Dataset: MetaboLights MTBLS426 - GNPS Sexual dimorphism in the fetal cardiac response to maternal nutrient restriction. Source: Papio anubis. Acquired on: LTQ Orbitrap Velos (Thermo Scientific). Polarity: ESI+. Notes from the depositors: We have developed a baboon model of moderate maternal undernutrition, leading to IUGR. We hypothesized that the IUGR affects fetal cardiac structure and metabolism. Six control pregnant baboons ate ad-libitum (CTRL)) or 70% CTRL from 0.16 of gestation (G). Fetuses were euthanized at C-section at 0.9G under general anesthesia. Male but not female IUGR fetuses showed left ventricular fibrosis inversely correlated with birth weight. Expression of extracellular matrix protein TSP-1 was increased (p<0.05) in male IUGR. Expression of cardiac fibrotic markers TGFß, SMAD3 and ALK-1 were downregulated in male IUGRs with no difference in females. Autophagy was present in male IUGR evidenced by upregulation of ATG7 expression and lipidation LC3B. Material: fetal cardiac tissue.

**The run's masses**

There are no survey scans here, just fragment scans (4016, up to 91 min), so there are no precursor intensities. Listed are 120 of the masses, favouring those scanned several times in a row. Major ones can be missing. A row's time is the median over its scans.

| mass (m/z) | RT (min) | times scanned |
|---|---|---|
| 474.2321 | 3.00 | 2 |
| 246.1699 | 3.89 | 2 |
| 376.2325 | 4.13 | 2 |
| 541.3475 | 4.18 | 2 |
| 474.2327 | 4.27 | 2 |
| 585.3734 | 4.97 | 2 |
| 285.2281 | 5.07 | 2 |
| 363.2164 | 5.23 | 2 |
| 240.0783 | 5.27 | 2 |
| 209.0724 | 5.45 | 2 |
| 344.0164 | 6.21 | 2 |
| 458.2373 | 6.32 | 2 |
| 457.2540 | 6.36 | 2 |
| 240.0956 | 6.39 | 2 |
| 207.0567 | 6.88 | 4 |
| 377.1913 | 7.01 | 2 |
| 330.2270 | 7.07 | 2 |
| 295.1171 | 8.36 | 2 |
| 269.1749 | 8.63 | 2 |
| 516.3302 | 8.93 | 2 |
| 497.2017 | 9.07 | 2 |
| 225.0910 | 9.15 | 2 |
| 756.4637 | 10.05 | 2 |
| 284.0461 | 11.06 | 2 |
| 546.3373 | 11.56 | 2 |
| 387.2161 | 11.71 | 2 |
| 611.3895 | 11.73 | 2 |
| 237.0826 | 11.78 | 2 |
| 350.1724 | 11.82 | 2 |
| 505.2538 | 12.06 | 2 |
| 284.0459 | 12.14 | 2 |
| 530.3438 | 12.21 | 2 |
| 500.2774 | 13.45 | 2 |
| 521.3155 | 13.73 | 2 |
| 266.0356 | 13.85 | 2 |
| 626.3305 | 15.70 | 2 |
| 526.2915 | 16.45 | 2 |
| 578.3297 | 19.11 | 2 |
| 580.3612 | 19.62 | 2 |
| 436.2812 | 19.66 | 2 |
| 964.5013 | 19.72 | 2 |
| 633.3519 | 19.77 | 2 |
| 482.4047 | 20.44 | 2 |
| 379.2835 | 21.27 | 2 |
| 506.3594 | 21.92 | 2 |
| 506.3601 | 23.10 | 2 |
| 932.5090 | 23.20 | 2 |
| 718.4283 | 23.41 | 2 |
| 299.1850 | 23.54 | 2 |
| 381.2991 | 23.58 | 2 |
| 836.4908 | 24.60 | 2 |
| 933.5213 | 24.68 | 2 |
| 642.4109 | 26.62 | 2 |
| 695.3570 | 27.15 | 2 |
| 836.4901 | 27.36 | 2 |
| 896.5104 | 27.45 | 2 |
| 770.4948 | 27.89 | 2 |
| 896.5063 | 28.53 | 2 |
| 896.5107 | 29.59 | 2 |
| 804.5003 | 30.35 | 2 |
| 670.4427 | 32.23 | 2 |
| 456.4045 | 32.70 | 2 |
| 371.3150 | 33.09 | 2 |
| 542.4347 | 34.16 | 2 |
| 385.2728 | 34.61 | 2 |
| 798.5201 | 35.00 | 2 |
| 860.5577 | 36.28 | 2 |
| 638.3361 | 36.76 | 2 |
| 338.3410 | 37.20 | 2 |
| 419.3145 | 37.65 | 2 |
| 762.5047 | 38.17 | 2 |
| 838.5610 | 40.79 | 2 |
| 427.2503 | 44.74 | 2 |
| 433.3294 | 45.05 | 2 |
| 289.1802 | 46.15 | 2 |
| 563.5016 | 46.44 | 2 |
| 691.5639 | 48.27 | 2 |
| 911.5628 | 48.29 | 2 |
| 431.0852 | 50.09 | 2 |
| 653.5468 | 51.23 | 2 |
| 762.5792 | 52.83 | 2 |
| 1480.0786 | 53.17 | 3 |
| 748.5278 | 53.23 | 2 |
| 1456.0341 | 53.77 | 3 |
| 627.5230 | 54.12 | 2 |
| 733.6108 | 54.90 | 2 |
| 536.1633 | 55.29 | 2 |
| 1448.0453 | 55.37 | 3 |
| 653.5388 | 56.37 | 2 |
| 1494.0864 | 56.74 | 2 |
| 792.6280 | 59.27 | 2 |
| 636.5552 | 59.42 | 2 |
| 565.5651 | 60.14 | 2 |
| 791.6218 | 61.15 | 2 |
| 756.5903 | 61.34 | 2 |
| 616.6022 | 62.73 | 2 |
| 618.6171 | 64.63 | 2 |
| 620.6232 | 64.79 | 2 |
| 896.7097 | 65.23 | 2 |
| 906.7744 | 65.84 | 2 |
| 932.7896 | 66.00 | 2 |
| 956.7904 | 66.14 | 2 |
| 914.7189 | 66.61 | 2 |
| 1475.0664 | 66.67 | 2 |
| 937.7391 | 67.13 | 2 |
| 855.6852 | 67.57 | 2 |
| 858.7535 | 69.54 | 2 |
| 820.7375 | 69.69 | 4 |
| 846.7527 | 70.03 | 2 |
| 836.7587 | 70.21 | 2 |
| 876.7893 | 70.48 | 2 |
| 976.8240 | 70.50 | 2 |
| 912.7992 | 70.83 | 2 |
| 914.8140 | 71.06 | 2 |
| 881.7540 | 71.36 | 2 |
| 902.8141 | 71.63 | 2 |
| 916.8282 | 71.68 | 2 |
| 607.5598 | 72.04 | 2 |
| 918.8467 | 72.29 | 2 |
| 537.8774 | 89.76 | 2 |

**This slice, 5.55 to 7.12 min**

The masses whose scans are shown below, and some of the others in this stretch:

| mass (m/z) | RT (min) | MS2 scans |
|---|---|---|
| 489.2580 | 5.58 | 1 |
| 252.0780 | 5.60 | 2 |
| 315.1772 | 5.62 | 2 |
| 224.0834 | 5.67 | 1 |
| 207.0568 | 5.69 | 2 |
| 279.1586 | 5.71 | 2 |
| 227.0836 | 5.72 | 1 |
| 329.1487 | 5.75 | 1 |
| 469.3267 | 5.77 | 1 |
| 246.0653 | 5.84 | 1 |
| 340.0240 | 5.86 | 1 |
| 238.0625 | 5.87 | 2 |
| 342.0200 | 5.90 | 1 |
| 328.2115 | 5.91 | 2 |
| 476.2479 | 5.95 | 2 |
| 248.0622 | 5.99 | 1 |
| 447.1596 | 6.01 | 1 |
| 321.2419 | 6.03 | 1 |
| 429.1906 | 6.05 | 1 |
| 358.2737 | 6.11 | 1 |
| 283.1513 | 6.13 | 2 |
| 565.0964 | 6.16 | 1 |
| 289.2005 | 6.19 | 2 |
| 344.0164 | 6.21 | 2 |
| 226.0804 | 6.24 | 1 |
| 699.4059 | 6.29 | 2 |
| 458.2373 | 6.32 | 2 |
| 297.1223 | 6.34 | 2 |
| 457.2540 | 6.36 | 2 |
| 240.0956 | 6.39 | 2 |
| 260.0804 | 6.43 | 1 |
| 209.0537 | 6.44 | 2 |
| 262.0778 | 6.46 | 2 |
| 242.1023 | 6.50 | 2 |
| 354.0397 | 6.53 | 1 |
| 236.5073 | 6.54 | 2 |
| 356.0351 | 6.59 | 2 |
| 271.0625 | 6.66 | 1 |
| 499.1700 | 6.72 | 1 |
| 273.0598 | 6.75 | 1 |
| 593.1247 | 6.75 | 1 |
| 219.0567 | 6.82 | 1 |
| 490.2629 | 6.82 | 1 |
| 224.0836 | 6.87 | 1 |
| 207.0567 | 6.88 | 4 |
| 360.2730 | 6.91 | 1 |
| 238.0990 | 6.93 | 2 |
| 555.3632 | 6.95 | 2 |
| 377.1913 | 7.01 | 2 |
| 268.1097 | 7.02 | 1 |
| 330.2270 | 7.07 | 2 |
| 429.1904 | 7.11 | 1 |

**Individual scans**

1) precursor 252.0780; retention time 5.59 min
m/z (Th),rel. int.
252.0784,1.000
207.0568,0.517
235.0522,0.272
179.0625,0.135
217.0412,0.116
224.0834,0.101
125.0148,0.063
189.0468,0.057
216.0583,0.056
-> Ion formula probably C13H15ClNO2+.
Fragment ions: 125.0148: C7H6Cl+ | 179.0625: C11H12Cl+ (loss of C2H3NO2) | 189.0468: C12H10Cl+ (loss of CH5NO2) | 207.0568: C12H12ClO+ (loss of CH3NO) | 216.0583: C13H11ClN+ (loss of 2 H2O) | 217.0412: C13H10ClO+ (loss of H2O + NH3) | 224.0834: C12H15ClNO+ (loss of CO) | 235.0522: C13H12ClO2+ (loss of NH3) | 252.0784: C13H15ClNO2+ (precursor)

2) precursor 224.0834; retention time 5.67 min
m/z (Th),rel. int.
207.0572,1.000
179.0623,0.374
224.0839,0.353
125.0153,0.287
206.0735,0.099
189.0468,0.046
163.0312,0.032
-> Ion formula C12H15ClNO+; adduct and structure open.
Fragment ions: 125.0153: C7H6Cl+ (loss of C5H9NO) | 179.0623: C11H12Cl+ (loss of CH3NO) | 189.0468: C12H10Cl+ (loss of H2O + NH3) | 206.0735: C12H13ClN+ (loss of H2O) | 207.0572: C12H12ClO+ (loss of NH3) | 224.0839: C12H15ClNO+ (precursor)

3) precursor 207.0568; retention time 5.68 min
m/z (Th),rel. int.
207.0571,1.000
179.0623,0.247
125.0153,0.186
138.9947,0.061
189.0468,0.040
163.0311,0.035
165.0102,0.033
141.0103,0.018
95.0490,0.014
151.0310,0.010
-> Ion formula C12H12ClO+; adduct and structure open.
Fragment ions: 95.0490: C6H7O+ | 125.0153: C7H6Cl+ (loss of C5H6O) | 138.9947: C7H4ClO+ (loss of C5H8) | 141.0103: C7H6ClO+ (loss of C5H6) | 151.0310: C9H8Cl+ (loss of C3H4O) | 163.0311: C10H8Cl+ (loss of C2H4O) | 165.0102: C9H6ClO+ (loss of C3H6) | 179.0623: C11H12Cl+ (loss of CO) | 189.0468: C12H10Cl+ (loss of H2O) | 207.0571: C12H12ClO+ (precursor)
Ranked candidates: 2-(2-chlorophenyl)-2-hydroxycyclohexan-1-one, O=C1CCCCC1(O)c1ccccc1Cl as [M+H-H2O]+ 0.22 | 2-(4-chlorophenyl)cyclohex-2-en-1-one, O=C1CCCC=C1c1ccc(Cl)cc1 as [M+H]+ 0.04 | 2-[(2-chlorophenyl)methylidene]cyclopentan-1-one, O=C1CCCC1=Cc1ccccc1Cl as [M+H]+ 0.04 | other 0.70

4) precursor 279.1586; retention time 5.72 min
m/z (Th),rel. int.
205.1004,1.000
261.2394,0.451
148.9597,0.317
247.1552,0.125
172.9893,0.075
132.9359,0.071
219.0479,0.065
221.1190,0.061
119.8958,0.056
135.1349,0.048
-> Ion formula probably C16H23O4+.

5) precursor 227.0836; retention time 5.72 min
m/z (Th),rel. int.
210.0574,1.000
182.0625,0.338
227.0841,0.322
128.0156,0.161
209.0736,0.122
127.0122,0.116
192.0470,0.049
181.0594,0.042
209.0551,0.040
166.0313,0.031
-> Probably not a sample metabolite as such: iron adduct ion, FeC9H19N2O+.

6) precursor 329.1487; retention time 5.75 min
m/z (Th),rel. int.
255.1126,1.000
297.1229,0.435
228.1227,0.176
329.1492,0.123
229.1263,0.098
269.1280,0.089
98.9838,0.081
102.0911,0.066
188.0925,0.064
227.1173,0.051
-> C18H21N2O4+; most likely C18H20N2O4 as [M+H]+. No structure assigned.
Fragment ions: 102.0911: C5H12NO+ | 188.0925: C8H14NO4+ | 227.1173: C14H15N2O+ | 255.1126: C15H15N2O2+ (loss of C3H6O2) | 269.1280: C16H17N2O2+ (loss of C2H4O2) | 297.1229: C17H17N2O3+ (loss of CH4O) | 329.1492: C18H21N2O4+ (precursor)
Ranked candidates for C18H20N2O4 [M+H]+: C=CC1=C(C)C(=O)NC1=Cc1[nH]c(C=O)c(CCC(=O)OC)c1C 0.04 | CCC1=C2CCc3c([nH]c(C=O)c3CCC(=O)OC)C=C2NC1=O 0.04 | C=CC1=C(C)C(=Cc2[nH]c(C=O)c(CCC(=O)OC)c2C)NC1=O 0.04 | other 0.88

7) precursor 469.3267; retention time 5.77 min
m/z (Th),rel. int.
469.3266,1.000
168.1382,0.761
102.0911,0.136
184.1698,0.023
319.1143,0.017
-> Candidate ion formulas, none certain: C25H45N2O6+ 0.49.

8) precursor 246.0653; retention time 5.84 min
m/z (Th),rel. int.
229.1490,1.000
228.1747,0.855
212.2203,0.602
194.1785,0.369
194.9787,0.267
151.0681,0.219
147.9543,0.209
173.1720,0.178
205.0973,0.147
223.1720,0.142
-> Ion formula C12H14ClNNaO+; adduct and structure open. Another ion of the same compound would help confirm this. Some main peaks are unassigned, so the spectrum may be mixed.

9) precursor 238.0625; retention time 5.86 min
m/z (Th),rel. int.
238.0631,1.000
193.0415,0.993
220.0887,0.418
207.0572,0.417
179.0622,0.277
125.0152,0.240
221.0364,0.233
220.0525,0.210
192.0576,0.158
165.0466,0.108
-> Ion formula C12H13ClNO2+; adduct and structure open.
Fragment ions: 125.0152: C7H6Cl+ | 165.0466: C10H10Cl+ (loss of C2H3NO2) | 179.0622: C11H12Cl+ (loss of CHNO2) | 192.0576: C11H11ClN+ (loss of CH2O2) | 193.0415: C11H10ClO+ (loss of CH3NO) | 220.0525: C12H11ClNO+ (loss of H2O) | 221.0364: C12H10ClO2+ (loss of NH3) | 238.0631: C12H13ClNO2+ (precursor)

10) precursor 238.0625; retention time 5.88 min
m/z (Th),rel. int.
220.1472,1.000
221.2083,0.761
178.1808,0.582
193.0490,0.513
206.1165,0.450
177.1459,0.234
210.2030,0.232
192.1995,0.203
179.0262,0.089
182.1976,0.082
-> Ion formula C12H13ClNO2+; adduct and structure open. This scan alone may not settle the call. Some main peaks are unassigned, so the spectrum may be mixed.

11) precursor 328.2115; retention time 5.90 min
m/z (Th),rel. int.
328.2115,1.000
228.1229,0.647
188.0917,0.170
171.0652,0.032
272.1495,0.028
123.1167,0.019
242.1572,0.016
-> Candidate ion formulas, none certain: C17H30NO5+ 0.79. Assuming C17H30NO5+: assigned ions: 272.1495 C13H22NO5+, 228.1229 C11H18NO4+, 188.0917 C8H14NO4+, 171.0652 C8H11O4+.

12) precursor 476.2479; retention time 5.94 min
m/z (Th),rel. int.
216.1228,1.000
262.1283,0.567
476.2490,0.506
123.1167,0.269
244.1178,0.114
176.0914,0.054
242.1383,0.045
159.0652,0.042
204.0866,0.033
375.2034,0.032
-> Level 4: C22H38NO10+.
Fragment ions: 123.1167: C9H15+ | 159.0652: C7H11O4+ | 176.0914: C7H14NO4+ | 216.1228: C10H18NO4+ | 242.1383: C12H20NO4+ | 244.1178: C11H18NO5+ | 262.1283: C11H20NO6+ | 476.2490: C22H38NO10+ (precursor)

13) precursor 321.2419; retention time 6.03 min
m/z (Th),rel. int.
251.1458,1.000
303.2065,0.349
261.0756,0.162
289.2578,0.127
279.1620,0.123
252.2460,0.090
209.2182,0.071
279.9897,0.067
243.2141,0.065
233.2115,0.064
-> Ion formula probably C20H33O3+. This scan alone may not settle the call. Some main peaks are unassigned, so the spectrum may be mixed.

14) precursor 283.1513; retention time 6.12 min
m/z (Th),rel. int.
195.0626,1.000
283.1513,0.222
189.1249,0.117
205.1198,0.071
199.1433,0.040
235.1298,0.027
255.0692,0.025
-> Candidate ion formulas, none certain: C13H24NaO5+ 0.28.

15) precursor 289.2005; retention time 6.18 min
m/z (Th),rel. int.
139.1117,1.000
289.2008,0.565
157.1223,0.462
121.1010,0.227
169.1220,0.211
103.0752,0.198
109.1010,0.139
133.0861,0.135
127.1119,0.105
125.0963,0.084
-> Ion formula C15H29O5+; adduct and structure open.
Fragment ions: 103.0752: C5H11O2+ | 109.1010: C8H13+ | 121.1010: C9H13+ | 125.0963: C8H13O+ | 127.1119: C8H15O+ | 133.0861: C6H13O3+ | 139.1117: C9H15O+ | 157.1223: C9H17O2+ | 169.1220: C10H17O2+ | 289.2008: C15H29O5+ (precursor)

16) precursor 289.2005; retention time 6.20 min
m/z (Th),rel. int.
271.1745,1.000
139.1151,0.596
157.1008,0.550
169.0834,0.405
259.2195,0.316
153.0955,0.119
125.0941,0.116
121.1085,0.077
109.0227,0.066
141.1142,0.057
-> Ion formula C15H29O5+; adduct and structure open. This scan alone may not settle the call. Some main peaks are unassigned, so the spectrum may be mixed.

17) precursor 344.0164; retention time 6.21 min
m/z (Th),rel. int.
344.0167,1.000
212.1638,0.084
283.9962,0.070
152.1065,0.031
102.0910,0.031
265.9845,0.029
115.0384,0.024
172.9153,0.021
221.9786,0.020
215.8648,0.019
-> Losses from the precursor: C2H4O2 to 283.9962. Small ions: 115.0384 C5H7O3+.

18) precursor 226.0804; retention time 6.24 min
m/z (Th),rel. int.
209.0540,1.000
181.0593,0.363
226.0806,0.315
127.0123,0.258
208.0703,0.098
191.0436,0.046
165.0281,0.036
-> Losses from the precursor: NH3 to 209.0540, CH3NO to 181.0593. Candidate ion formulas, none certain: C7H13N3NaO4+ 0.10.

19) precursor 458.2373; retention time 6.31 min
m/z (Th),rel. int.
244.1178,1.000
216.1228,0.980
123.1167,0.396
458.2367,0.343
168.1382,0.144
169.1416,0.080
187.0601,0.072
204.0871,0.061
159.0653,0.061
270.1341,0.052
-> Small ions: 123.1167 C9H15+. Candidate ion formulas, none certain: C22H36NO9+ 0.44.

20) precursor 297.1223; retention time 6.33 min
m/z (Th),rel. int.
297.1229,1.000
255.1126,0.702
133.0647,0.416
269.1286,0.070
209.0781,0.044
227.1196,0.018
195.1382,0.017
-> C17H17N2O3+; most likely C17H16N2O3 as [M+H]+. No structure assigned.
Fragment ions: 133.0647: C9H9O+ | 255.1126: C15H15N2O2+ (loss of C2H2O) | 269.1286: C16H17N2O2+ (loss of CO) | 297.1229: C17H17N2O3+ (precursor)

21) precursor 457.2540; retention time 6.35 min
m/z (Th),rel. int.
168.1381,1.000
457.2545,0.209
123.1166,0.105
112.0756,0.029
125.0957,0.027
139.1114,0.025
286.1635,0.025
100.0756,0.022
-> Small ions: 123.1166 C9H15+. Candidate ion formulas, none certain: C22H37N2O8+ 0.31.

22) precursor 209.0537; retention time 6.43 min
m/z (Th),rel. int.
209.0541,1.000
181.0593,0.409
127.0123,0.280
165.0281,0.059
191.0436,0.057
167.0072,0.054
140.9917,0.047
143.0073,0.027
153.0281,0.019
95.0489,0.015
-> The ion is best explained as C9H12ClF2O+.
Fragment ions: 127.0123: C4H6ClF2+ (loss of C5H6O) | 140.9917: C4H4ClF2O+ (loss of C5H8) | 143.0073: C4H6ClF2O+ (loss of C5H6) | 153.0281: C6H8ClF2+ (loss of C3H4O) | 165.0281: C7H8ClF2+ (loss of C2H4O) | 167.0072: C6H6ClF2O+ (loss of C3H6) | 181.0593: C8H12ClF2+ (loss of CO) | 191.0436: C9H10ClF2+ (loss of H2O) | 209.0541: C9H12ClF2O+ (precursor)

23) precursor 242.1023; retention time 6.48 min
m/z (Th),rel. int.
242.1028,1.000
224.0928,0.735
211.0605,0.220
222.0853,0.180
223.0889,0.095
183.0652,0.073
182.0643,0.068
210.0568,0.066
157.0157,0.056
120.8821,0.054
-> Losses from the precursor: H2O to 224.0928, CH5N to 211.0605. Candidate ion formulas, none certain: C11H16NO5+ 0.87. Top candidate: [M+H]+ of C11H15NO5. Assuming C11H16NO5+: fragments: 224.0928 C11H14NO4+, 211.0605 C10H11O5+, 183.0652 C9H11O4+.

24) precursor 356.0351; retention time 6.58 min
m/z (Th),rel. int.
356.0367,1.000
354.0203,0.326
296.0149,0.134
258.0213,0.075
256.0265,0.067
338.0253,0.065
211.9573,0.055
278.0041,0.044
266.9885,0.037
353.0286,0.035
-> Losses from the precursor: H2O to 338.0253, C2H4O2 to 296.0149. Candidate ion formulas, none certain: C15H15ClNO5S+ 0.32.

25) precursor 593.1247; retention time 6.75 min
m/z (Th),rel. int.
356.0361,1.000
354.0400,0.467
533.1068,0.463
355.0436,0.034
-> Losses from the precursor: C2H4O2 to 533.1068. Candidate ion formulas, none certain: C28H26NaO13+ 0.12.

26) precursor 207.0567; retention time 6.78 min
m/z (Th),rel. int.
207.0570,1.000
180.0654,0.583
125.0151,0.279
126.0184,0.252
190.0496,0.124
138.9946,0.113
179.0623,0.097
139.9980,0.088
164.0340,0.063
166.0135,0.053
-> Probably not a sample metabolite as such: calcium adduct ion, CaC6H16N2OCl+.

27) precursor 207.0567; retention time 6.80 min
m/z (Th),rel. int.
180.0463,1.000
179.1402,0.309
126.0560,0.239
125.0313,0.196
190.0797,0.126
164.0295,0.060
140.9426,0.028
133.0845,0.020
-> Ion formula C12H12ClO+; adduct and structure open. This scan alone may not settle the call. Some main peaks are unassigned, so the spectrum may be mixed.

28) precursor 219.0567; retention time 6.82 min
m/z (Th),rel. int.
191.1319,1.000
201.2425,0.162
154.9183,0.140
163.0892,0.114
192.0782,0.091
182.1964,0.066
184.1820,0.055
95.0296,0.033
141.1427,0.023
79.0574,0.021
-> Ion formula probably C13H12ClO+. This scan alone may not settle the call. Some main peaks are unassigned, so the spectrum may be mixed.

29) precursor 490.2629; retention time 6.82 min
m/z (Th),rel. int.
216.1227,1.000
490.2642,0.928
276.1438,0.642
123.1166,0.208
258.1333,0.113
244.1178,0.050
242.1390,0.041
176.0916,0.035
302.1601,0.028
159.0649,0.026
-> Candidate ion formulas, none certain: C23H40NO10+ 0.61. Assuming C23H40NO10+: assigned product ions: 276.1438 C12H22NO6+, 258.1333 C12H20NO5+, 244.1178 C11H18NO5+, 242.1390 C12H20NO4+, 216.1227 C10H18NO4+, 123.1166 C9H15+.

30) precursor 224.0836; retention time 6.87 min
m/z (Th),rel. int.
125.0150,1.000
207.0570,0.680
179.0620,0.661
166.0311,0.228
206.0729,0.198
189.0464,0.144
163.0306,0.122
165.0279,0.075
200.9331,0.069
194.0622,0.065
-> [M+H]+ of C12H14ClNO: Norketamine, NC1(c2ccccc2Cl)CCCCC1=O, or an isomer much like it.
Fragment ions: 125.0150: C7H6Cl+ (loss of C5H9NO) | 163.0306: C10H8Cl+ (loss of C2H7NO) | 179.0620: C11H12Cl+ (loss of CH3NO) | 189.0464: C12H10Cl+ (loss of H2O + NH3) | 206.0729: C12H13ClN+ (loss of H2O) | 207.0570: C12H12ClO+ (loss of NH3)
Ranked candidates for C12H14ClNO [M+H]+: Norketamine, NC1(c2ccccc2Cl)CCCCC1=O 0.47 | other 0.53

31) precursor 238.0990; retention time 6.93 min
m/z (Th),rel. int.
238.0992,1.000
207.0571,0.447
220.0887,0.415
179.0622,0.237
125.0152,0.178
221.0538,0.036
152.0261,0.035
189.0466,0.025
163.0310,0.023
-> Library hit: Ketamine; C13H16ClNO; [M+H]+; CNC1(c2ccccc2Cl)CCCCC1=O.
Fragment ions: 125.0152: C7H6Cl+ chlorobenzyl | 152.0261: C8H7ClN+ (loss of C5H10O) | 163.0310: C10H8Cl+ (loss of C3H9NO) | 179.0622: C11H12Cl+ (loss of C2H5NO) | 189.0466: C12H10Cl+ | 207.0571: C12H12ClO+ (loss of CH5N) | 220.0887: C13H15ClN+ (loss of H2O) | 238.0992: C13H17ClNO+ (precursor)

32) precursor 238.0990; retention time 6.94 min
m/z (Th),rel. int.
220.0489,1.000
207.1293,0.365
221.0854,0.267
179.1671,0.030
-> Ion formula C13H17ClNO+; adduct and structure open. This scan alone may not settle the call. Some main peaks are unassigned, so the spectrum may be mixed.

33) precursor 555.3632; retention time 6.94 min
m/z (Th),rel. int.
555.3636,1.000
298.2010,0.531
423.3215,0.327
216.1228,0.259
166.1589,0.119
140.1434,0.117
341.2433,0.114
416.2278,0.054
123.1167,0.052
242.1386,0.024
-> Losses from the precursor: C5H8O4 to 423.3215. Small ions: 166.1589 C11H20N+, 140.1434 C9H18N+, 123.1167 C9H15+. Candidate ion formulas, none certain: C29H51N2O8+ 0.28.

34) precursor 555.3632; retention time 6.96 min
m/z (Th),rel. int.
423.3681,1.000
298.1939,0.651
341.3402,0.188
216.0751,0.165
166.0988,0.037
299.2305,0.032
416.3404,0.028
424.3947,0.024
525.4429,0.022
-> Candidate ion formulas, none certain: C29H51N2O8+ 0.15.

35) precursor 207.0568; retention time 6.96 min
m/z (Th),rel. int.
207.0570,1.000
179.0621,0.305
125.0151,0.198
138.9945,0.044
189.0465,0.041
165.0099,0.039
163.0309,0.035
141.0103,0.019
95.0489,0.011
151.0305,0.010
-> Appears at about the same time as scan 30, and together they fit one molecule, C12H14ClNO, as [M+H]+ there and [M+H-NH3]+ here. So this ion is probably C12H12ClO+.
Fragment ions: 125.0151: C7H6Cl+ (loss of C5H6O) | 138.9945: C7H4ClO+ (loss of C5H8) | 141.0103: C7H6ClO+ (loss of C5H6) | 163.0309: C10H8Cl+ (loss of C2H4O) | 165.0099: C9H6ClO+ (loss of C3H6) | 179.0621: C11H12Cl+ (loss of CO) | 189.0465: C12H10Cl+ (loss of H2O) | 207.0570: C12H12ClO+ (precursor)

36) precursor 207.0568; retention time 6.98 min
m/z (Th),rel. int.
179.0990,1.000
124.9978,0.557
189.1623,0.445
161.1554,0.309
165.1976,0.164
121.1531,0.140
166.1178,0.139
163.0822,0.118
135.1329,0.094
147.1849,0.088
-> Appears at about the same time as scan 30, and together they fit one molecule, C12H14ClNO, as [M+H]+ there and [M+H-NH3]+ here. The ion is then C12H12ClO+.

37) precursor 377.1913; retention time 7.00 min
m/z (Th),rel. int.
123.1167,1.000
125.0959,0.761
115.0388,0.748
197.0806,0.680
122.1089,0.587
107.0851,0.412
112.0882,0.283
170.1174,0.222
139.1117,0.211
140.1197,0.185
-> Small ions: 123.1167 C9H15+, 115.0388 C5H7O3+, 107.0851 C8H11+. Candidate ion formulas, none certain: C16H29N2O8+ 0.15.

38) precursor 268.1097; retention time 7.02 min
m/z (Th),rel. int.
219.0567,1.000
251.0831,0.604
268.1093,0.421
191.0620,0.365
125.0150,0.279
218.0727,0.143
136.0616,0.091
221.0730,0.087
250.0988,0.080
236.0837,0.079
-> C14H19ClNO2+; most likely C14H18ClNO2 as [M+H]+. No structure assigned.
Fragment ions: 125.0150: C7H6Cl+ | 191.0620: C12H12Cl+ (loss of C2H7NO2) | 218.0727: C13H13ClN+ | 219.0567: C13H12ClO+ | 221.0730: C13H14ClO+ (loss of CH5NO) | 236.0837: C13H15ClNO+ (loss of CH4O) | 250.0988: C14H17ClNO+ (loss of H2O) | 251.0831: C14H16ClO2+ (loss of NH3) | 268.1093: C14H19ClNO2+ (precursor)

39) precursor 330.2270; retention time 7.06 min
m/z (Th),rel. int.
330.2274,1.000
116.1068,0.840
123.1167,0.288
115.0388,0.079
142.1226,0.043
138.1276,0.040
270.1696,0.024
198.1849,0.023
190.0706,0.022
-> C17H32NO5+; most likely C17H31NO5 as [M+H]+. No structure assigned. Likely class: Fatty Acyls.
Fragment ions: 115.0388: C5H7O3+ | 116.1068: C6H14NO+ | 123.1167: C9H15+ | 138.1276: C9H16N+ | 142.1226: C8H16NO+ | 330.2274: C17H32NO5+ (precursor)
Ranked candidates for C17H31NO5 [M+H]+: COCCN1C(C)(C)CC(OC(=O)CCCC(=O)O)CC1(C)C (in silico) 0.09 | COCCN1C(C)(C)CC(OC(=O)CCC(=O)OC)CC1(C)C (in silico) 0.06 | other 0.85

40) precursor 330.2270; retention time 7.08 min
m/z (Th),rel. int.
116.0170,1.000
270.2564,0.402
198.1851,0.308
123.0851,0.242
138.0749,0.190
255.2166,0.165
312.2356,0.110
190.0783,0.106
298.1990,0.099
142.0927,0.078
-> Ion formula probably C17H32NO5+. Some main peaks are unassigned, so the spectrum may be mixed.

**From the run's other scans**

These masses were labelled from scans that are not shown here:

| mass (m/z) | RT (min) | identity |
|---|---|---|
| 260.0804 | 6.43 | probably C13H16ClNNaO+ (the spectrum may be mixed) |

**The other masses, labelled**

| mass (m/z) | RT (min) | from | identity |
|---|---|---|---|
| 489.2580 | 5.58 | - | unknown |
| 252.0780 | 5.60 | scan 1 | tentatively C13H15ClNO2+ |
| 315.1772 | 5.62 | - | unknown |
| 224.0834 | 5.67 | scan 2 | C12H15ClNO+ |
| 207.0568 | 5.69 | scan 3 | C12H12ClO+ |
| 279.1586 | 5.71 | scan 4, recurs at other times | tentatively C16H23O4+ (perhaps background, or a peak's tail) |
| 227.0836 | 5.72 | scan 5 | probably an iron adduct ion |
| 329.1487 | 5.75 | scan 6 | probably C18H20N2O4 [M+H]+ |
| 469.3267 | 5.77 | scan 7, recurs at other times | unknown (perhaps background, or a peak's tail) |
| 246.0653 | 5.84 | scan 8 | probably C12H14ClNNaO+ (the spectrum may be mixed) |
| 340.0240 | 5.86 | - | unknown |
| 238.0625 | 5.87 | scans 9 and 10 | C12H13ClNO2+ |
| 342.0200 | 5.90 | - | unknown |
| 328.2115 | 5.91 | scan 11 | unknown |
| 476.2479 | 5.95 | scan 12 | C22H38NO10+ |
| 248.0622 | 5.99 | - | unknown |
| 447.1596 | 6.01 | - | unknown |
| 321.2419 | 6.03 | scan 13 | tentatively C20H33O3+ (the spectrum may be mixed) |
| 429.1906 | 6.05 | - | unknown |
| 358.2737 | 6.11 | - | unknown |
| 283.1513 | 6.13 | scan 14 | unknown |
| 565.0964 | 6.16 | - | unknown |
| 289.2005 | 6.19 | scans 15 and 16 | C15H29O5+ |
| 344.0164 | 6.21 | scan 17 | unknown |
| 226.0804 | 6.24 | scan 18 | unknown |
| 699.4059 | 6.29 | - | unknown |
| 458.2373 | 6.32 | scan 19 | unknown |
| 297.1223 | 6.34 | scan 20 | probably C17H16N2O3 [M+H]+ |
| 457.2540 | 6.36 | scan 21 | unknown |
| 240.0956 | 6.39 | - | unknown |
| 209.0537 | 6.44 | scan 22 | C9H12ClF2O+ |
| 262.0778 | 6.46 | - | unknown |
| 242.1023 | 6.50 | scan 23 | unknown |
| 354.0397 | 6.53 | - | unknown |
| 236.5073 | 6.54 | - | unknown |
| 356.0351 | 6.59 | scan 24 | unknown |
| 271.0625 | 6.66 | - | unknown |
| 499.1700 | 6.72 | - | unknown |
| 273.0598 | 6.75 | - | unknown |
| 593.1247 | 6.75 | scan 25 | unknown |
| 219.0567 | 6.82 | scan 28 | tentatively C13H12ClO+ (the spectrum may be mixed) |
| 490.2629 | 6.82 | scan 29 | unknown |
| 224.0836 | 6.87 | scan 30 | Norketamine or an isomer, C12H14ClNO [M+H]+ |
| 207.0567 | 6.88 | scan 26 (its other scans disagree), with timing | probably [M+H-NH3]+ of the molecule that gives 224.0836 (Norketamine or an isomer) |
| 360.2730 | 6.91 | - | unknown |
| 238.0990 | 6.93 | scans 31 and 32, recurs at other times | putatively Ketamine, C13H16ClNO [M+H]+ (perhaps background, or a peak's tail) |
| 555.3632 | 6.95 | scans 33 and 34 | unknown |
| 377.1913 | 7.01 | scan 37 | unknown |
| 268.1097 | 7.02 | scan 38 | probably C14H18ClNO2 [M+H]+ |
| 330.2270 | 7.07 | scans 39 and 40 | probably C17H31NO5 [M+H]+ |
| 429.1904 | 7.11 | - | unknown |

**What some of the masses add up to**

- At 6.87 min, 2 masses probably come from one molecule, Norketamine or an isomer (C12H14ClNO): 224.0836 [M+H]+ and 207.0567 [M+H-NH3]+.